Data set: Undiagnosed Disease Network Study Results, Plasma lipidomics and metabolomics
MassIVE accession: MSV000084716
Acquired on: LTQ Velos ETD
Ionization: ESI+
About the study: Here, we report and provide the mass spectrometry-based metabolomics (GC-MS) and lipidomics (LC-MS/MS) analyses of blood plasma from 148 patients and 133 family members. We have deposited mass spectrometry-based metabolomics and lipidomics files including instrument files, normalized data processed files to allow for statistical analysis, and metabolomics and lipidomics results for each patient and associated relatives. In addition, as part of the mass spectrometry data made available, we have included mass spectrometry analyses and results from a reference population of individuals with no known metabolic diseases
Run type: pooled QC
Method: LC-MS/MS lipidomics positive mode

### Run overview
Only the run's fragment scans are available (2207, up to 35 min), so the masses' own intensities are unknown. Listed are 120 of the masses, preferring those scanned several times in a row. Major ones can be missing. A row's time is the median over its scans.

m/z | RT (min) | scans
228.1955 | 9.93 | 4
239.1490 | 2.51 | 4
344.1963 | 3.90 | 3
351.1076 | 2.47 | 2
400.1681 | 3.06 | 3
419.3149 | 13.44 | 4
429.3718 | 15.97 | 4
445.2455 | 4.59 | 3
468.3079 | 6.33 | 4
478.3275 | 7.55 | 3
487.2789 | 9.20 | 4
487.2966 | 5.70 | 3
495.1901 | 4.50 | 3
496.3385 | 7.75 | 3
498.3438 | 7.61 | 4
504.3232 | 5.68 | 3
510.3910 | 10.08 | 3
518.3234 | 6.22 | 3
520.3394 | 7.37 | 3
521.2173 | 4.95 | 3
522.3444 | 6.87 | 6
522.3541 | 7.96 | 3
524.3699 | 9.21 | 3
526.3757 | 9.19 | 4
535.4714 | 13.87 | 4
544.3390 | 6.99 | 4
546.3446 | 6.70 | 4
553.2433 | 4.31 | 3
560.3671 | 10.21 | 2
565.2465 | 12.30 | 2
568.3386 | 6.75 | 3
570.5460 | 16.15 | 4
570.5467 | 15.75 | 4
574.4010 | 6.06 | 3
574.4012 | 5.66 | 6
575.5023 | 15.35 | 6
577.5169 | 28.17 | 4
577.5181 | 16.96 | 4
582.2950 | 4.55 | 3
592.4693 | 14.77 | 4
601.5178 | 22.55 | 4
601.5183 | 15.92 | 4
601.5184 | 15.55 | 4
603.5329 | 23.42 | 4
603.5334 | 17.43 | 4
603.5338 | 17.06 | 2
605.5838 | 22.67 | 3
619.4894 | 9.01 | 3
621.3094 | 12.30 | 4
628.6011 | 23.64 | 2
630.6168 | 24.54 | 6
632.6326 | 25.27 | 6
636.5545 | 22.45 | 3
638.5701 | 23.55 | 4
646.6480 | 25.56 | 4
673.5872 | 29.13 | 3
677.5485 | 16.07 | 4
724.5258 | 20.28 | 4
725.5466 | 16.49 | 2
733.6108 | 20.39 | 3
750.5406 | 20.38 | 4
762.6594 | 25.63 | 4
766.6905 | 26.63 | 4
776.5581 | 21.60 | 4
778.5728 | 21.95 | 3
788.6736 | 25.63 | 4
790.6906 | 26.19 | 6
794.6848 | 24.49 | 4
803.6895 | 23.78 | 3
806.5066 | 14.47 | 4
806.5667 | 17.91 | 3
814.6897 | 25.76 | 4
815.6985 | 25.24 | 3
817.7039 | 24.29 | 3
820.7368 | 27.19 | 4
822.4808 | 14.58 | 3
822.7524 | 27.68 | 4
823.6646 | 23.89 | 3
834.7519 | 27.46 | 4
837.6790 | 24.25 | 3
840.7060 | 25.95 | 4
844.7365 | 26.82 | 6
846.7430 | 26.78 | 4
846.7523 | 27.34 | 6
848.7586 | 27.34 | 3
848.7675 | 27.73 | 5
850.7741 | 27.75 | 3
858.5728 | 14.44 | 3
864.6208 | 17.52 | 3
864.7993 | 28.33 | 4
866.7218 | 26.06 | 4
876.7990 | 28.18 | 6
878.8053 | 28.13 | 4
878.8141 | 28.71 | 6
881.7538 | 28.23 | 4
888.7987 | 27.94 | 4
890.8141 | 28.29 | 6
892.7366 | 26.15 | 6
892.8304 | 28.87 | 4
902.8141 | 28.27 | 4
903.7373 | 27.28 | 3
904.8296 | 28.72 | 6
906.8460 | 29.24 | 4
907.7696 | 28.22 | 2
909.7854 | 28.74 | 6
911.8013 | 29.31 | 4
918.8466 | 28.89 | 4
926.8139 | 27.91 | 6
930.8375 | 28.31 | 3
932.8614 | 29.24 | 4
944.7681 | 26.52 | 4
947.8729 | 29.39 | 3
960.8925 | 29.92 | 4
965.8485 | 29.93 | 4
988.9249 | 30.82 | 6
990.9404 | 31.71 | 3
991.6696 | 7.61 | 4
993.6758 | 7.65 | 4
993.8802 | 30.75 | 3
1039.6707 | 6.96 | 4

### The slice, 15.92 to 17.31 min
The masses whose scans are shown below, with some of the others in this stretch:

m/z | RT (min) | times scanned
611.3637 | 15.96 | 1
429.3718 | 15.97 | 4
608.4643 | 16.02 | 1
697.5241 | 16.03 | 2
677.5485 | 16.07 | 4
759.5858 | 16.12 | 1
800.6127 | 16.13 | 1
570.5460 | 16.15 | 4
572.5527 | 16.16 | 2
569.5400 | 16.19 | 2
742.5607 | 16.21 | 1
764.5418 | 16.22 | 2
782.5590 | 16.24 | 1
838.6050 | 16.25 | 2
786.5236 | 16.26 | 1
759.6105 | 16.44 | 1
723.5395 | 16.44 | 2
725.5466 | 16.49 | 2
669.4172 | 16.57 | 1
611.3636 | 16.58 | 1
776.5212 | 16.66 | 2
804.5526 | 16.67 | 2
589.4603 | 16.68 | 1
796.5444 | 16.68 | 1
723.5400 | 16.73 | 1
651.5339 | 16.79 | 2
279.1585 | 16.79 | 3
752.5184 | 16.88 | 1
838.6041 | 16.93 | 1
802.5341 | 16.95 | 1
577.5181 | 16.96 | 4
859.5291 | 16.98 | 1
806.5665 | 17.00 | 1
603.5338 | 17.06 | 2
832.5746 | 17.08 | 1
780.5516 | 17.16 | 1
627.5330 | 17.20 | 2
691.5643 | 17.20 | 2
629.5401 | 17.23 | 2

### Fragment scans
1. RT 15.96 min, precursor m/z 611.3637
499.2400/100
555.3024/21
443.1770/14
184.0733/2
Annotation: Best ion formula, uncertain: C40H52O3P+. Confidence 0.66.
Structure candidates for C40H51O3P [M+H]+, most likely first:
- CC(C)(C)c1ccc(OP(Oc2ccc(-c3ccccc3)cc2)Oc2ccc(C(C)(C)C)cc2C(C)(C)C)c(C(C)(C)C)c1 (in silico) (0.10)
- other (0.90)
Peak formulas, by exact mass:
- m/z 555.3024 C36H44O3P+ (C4H8 lost)
- m/z 499.2400 C32H36O3P+ (C8H16 lost)
- m/z 443.1770 C28H28O3P+ (C12H24 lost)

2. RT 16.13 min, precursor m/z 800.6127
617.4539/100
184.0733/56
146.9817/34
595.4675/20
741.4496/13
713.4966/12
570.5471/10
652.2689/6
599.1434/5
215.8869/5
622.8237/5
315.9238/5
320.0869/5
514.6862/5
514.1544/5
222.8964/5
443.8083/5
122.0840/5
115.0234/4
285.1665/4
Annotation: Ion C45H87NO8P+, likely [M+H]+ of C45H86NO8P; structure open. This scan alone may not settle the call. Confidence 0.78.
Peak formulas, by exact mass:
- m/z 617.4539 C34H66O7P+ (C11H21NO lost)
- m/z 595.4675 C32H68O7P+
- m/z 570.5471 C35H72NO4+
- m/z 184.0733 C5H15NO4P+

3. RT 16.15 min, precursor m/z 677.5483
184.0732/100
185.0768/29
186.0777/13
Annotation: Best ion formula, uncertain: C37H76N2O6P+. The selected precursor is its M+2 isotope peak. Confidence 0.58.

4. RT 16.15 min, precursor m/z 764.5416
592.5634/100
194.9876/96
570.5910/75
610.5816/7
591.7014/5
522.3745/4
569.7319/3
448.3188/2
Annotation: Best ion formula, uncertain: C40H79NO10P+. This scan alone may not settle the call.

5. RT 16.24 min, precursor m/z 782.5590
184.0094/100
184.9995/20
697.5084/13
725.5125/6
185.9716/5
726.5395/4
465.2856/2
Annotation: Best ion formula, uncertain: C44H79NO8P+. The selected precursor is its M+2 isotope peak.

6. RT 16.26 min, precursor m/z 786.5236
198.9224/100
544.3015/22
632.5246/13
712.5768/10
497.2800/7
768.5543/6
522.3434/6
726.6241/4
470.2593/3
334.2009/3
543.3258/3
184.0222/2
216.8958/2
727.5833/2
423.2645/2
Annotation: Best ion formula, uncertain: C40H78NNaO10P+.

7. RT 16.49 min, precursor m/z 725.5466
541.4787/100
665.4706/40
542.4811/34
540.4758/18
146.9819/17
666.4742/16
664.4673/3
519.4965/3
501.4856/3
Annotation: Best ion formula, uncertain: C39H77N2NaO6P+. The selected precursor is its M+2 isotope peak.

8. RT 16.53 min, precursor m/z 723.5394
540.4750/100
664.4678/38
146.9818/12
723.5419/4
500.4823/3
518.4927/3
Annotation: A weak lead: SM 34:2;O2, C39H77N2O6P, [M+Na]+. Confidence 0.55.
Peak formulas, by exact mass:
- m/z 723.5419 precursor
- m/z 664.4678 C36H68NNaO6P+ (C3H9N lost)
- m/z 146.9818 C2H5NaO4P+

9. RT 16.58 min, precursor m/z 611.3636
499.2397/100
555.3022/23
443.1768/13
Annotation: Best ion formula, uncertain: C40H52O3P+. Confidence 0.66. Class: Benzene and substituted derivatives.
Structure candidates for C40H51O3P [M+H]+, most likely first:
- CC(C)(C)c1ccc(OP(Oc2ccc(-c3ccccc3)cc2)Oc2ccc(C(C)(C)C)cc2C(C)(C)C)c(C(C)(C)C)c1 (in silico) (0.10)
- other (0.90)
Peak formulas, by exact mass:
- m/z 555.3022 C36H44O3P+ (C4H8 lost)
- m/z 499.2397 C32H36O3P+ (C8H16 lost)
- m/z 443.1768 C28H28O3P+ (C12H24 lost)

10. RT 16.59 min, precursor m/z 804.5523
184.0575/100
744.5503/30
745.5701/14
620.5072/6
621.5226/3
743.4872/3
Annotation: Best ion formula, uncertain: C46H79NO8P+. This scan alone may not settle the call.

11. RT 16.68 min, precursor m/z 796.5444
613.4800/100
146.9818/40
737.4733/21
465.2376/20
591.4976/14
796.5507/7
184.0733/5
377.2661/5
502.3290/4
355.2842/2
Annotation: Lipid PC 34:2;O (C42H80NO9P, [M+Na]+); chains and positions are not fixed. Confidence 0.90.
Peak formulas, by exact mass:
- m/z 796.5507 precursor
- m/z 737.4733 C39H71NaO9P+ (C3H9N lost)
- m/z 591.4976 C37H67O5+
- m/z 465.2376 C23H39NaO6P+
- m/z 377.2661 C21H38NaO4+
- m/z 146.9818 C2H5NaO4P+

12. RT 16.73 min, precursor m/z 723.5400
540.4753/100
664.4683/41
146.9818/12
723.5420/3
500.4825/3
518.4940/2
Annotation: A weak lead: SM 34:2;O2, C39H77N2O6P, [M+Na]+. Confidence 0.55.
Peak formulas, by exact mass:
- m/z 723.5420 precursor
- m/z 664.4683 C36H68NNaO6P+ (C3H9N lost)
- m/z 146.9818 C2H5NaO4P+

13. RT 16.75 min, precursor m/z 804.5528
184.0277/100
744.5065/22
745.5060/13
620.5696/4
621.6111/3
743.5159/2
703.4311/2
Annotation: A weak lead: PC 38:7, C46H78NO8P, [M+H]+. This scan alone may not settle the call. Confidence 0.66.
Peak formulas, by exact mass:
- m/z 745.5060 C43H72NO7P+•
- m/z 744.5065 C44H73O7P+•
- m/z 184.0277 C8H9O3P+•

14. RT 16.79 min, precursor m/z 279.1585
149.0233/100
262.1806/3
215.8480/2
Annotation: Ion C16H23O4+, likely [M+H]+ of C16H22O4; structure open. Confidence 0.77.
Structure candidates for C16H22O4 [M+H]+, most likely first:
- Dibutyl phthalate, CCCCOC(=O)c1ccccc1C(=O)OCCCC (0.29)
- Diisobutyl phthalate, CC(C)COC(=O)c1ccccc1C(=O)OCC(C)C (0.08)
- Octyl hydrogen phthalate, CCCCCCCCOC(=O)c1ccccc1C(=O)O (0.06)
- other (0.57)
Peak formulas, by exact mass:
- m/z 149.0233 C8H5O3+ (C8H18O lost)

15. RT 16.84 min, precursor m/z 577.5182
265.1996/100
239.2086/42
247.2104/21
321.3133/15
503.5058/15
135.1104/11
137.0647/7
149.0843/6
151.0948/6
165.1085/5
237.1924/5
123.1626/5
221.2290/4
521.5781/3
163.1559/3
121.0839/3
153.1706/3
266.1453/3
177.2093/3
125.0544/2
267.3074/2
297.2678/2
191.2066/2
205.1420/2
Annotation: Ion formula C37H69O4+; adduct and structure open. This scan alone may not settle the call. Some main peaks are unassigned, so the spectrum may be mixed.

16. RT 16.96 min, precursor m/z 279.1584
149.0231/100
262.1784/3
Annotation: Ion C16H23O4+, likely [M+H]+ of C16H22O4; structure open. Confidence 0.78. Class: Benzene and substituted derivatives.
Structure candidates for C16H22O4 [M+H]+, most likely first:
- Dibutyl phthalate, CCCCOC(=O)c1ccccc1C(=O)OCCCC (0.27)
- Diisobutyl phthalate, CC(C)COC(=O)c1ccccc1C(=O)OCC(C)C (0.07)
- Octyl hydrogen phthalate, CCCCCCCCOC(=O)c1ccccc1C(=O)O (0.06)
- other (0.60)
Peak formulas, by exact mass:
- m/z 149.0231 C8H5O3+ (C8H18O lost)

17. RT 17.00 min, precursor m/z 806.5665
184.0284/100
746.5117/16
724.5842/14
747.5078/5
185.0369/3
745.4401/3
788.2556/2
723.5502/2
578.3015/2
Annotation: Ion C46H81NO8P+, likely [M+H]+ of C46H80NO8P; structure open. Confidence 0.82.
Peak formulas, by exact mass:
- m/z 746.5117 C43H73NO7P+ (C3H8O lost)
- m/z 184.0284 C8H9O3P+•

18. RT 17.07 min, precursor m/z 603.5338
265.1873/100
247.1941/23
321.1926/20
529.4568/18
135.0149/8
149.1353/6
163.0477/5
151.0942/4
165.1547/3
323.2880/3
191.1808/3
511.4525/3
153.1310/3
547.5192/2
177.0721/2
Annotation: Ion formula C39H71O4+; adduct and structure open. This scan alone may not settle the call. Some main peaks are unassigned, so the spectrum may be mixed.

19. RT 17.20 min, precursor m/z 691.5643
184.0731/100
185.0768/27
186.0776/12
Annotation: Reads as inorganic or metal-containing ion. This scan alone may not settle the call. Confidence 0.69.

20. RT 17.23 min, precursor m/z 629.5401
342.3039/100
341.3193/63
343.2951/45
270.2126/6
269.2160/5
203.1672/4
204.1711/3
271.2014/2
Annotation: Best ion formula, uncertain: C41H71O4+. The selected precursor is its M+2 isotope peak.

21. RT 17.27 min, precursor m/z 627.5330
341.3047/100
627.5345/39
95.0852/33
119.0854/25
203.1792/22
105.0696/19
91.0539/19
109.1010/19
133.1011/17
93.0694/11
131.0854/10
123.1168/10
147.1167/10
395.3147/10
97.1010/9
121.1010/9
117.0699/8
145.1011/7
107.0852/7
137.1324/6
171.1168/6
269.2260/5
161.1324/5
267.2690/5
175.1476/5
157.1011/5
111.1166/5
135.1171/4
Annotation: Best ion formula, uncertain: C41H71O4+.
Peak formulas, by exact mass:
- m/z 627.5345 precursor
- m/z 395.3147 C24H43O4+
- m/z 341.3047 C21H41O3+
- m/z 269.2260 C20H29+
- m/z 267.2690 C18H35O+
- m/z 203.1792 C15H23+
- m/z 175.1476 C13H19+
- m/z 171.1168 C13H15+
- m/z 161.1324 C12H17+
- m/z 157.1011 C12H13+
- m/z 147.1167 C11H15+
- m/z 145.1011 C11H13+
- m/z 137.1324 C10H17+
- m/z 135.1171 C10H15+
- m/z 133.1011 C10H13+
- m/z 131.0854 C10H11+
- m/z 123.1168 C9H15+
- m/z 121.1010 C9H13+
- m/z 119.0854 C9H11+
- m/z 117.0699 C9H9+
- m/z 111.1166 C8H15+
- m/z 109.1010 C8H13+
- m/z 107.0852 C8H11+
- m/z 105.0696 C8H9+
- m/z 97.1010 C7H13+
- m/z 95.0852 C7H11+
- m/z 93.0694 C7H9+
- m/z 91.0539 C7H7+

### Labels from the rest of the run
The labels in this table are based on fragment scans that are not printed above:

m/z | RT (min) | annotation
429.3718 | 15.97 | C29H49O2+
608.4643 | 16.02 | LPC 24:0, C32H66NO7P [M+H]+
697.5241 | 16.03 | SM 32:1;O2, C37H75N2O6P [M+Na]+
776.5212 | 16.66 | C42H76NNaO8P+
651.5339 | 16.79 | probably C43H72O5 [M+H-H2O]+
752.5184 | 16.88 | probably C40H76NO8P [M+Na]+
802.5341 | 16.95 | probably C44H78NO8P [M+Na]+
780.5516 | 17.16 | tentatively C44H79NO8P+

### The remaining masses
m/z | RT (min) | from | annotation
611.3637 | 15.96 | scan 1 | tentatively C40H52O3P+
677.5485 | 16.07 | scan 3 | perhaps an isotope peak of C37H76N2O6P+
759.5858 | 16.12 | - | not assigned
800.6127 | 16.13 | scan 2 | probably C45H86NO8P [M+H]+
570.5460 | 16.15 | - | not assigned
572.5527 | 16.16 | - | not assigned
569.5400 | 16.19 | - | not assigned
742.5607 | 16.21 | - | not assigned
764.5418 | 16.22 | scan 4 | tentatively C40H79NO10P+
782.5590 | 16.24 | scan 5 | perhaps an isotope peak of C44H79NO8P+
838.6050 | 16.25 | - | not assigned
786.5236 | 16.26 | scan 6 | tentatively C40H78NNaO10P+
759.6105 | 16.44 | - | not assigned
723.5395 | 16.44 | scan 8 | tentatively SM 34:2;O2, C39H77N2O6P [M+Na]+
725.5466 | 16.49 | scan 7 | perhaps an isotope peak of C39H77N2NaO6P+
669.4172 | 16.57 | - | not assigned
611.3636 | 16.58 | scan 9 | tentatively C40H52O3P+
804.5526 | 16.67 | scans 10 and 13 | tentatively PC 38:7, C46H78NO8P [M+H]+
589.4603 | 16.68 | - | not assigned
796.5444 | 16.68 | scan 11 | PC 34:2;O, C42H80NO9P [M+Na]+
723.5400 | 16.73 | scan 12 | tentatively SM 34:2;O2, C39H77N2O6P [M+Na]+
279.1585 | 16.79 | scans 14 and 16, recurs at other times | probably C16H22O4 [M+H]+ (perhaps background, or a peak's tail)
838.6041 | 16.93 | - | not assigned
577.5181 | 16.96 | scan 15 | probably C37H69O4+ (the spectrum may be mixed)
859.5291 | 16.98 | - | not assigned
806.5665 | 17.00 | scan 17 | probably C46H80NO8P [M+H]+
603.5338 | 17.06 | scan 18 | probably C39H71O4+ (the spectrum may be mixed)
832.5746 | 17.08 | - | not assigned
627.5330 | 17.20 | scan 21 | tentatively C41H71O4+
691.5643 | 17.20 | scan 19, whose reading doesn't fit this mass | not assigned
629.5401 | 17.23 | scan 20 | perhaps an isotope peak of C41H71O4+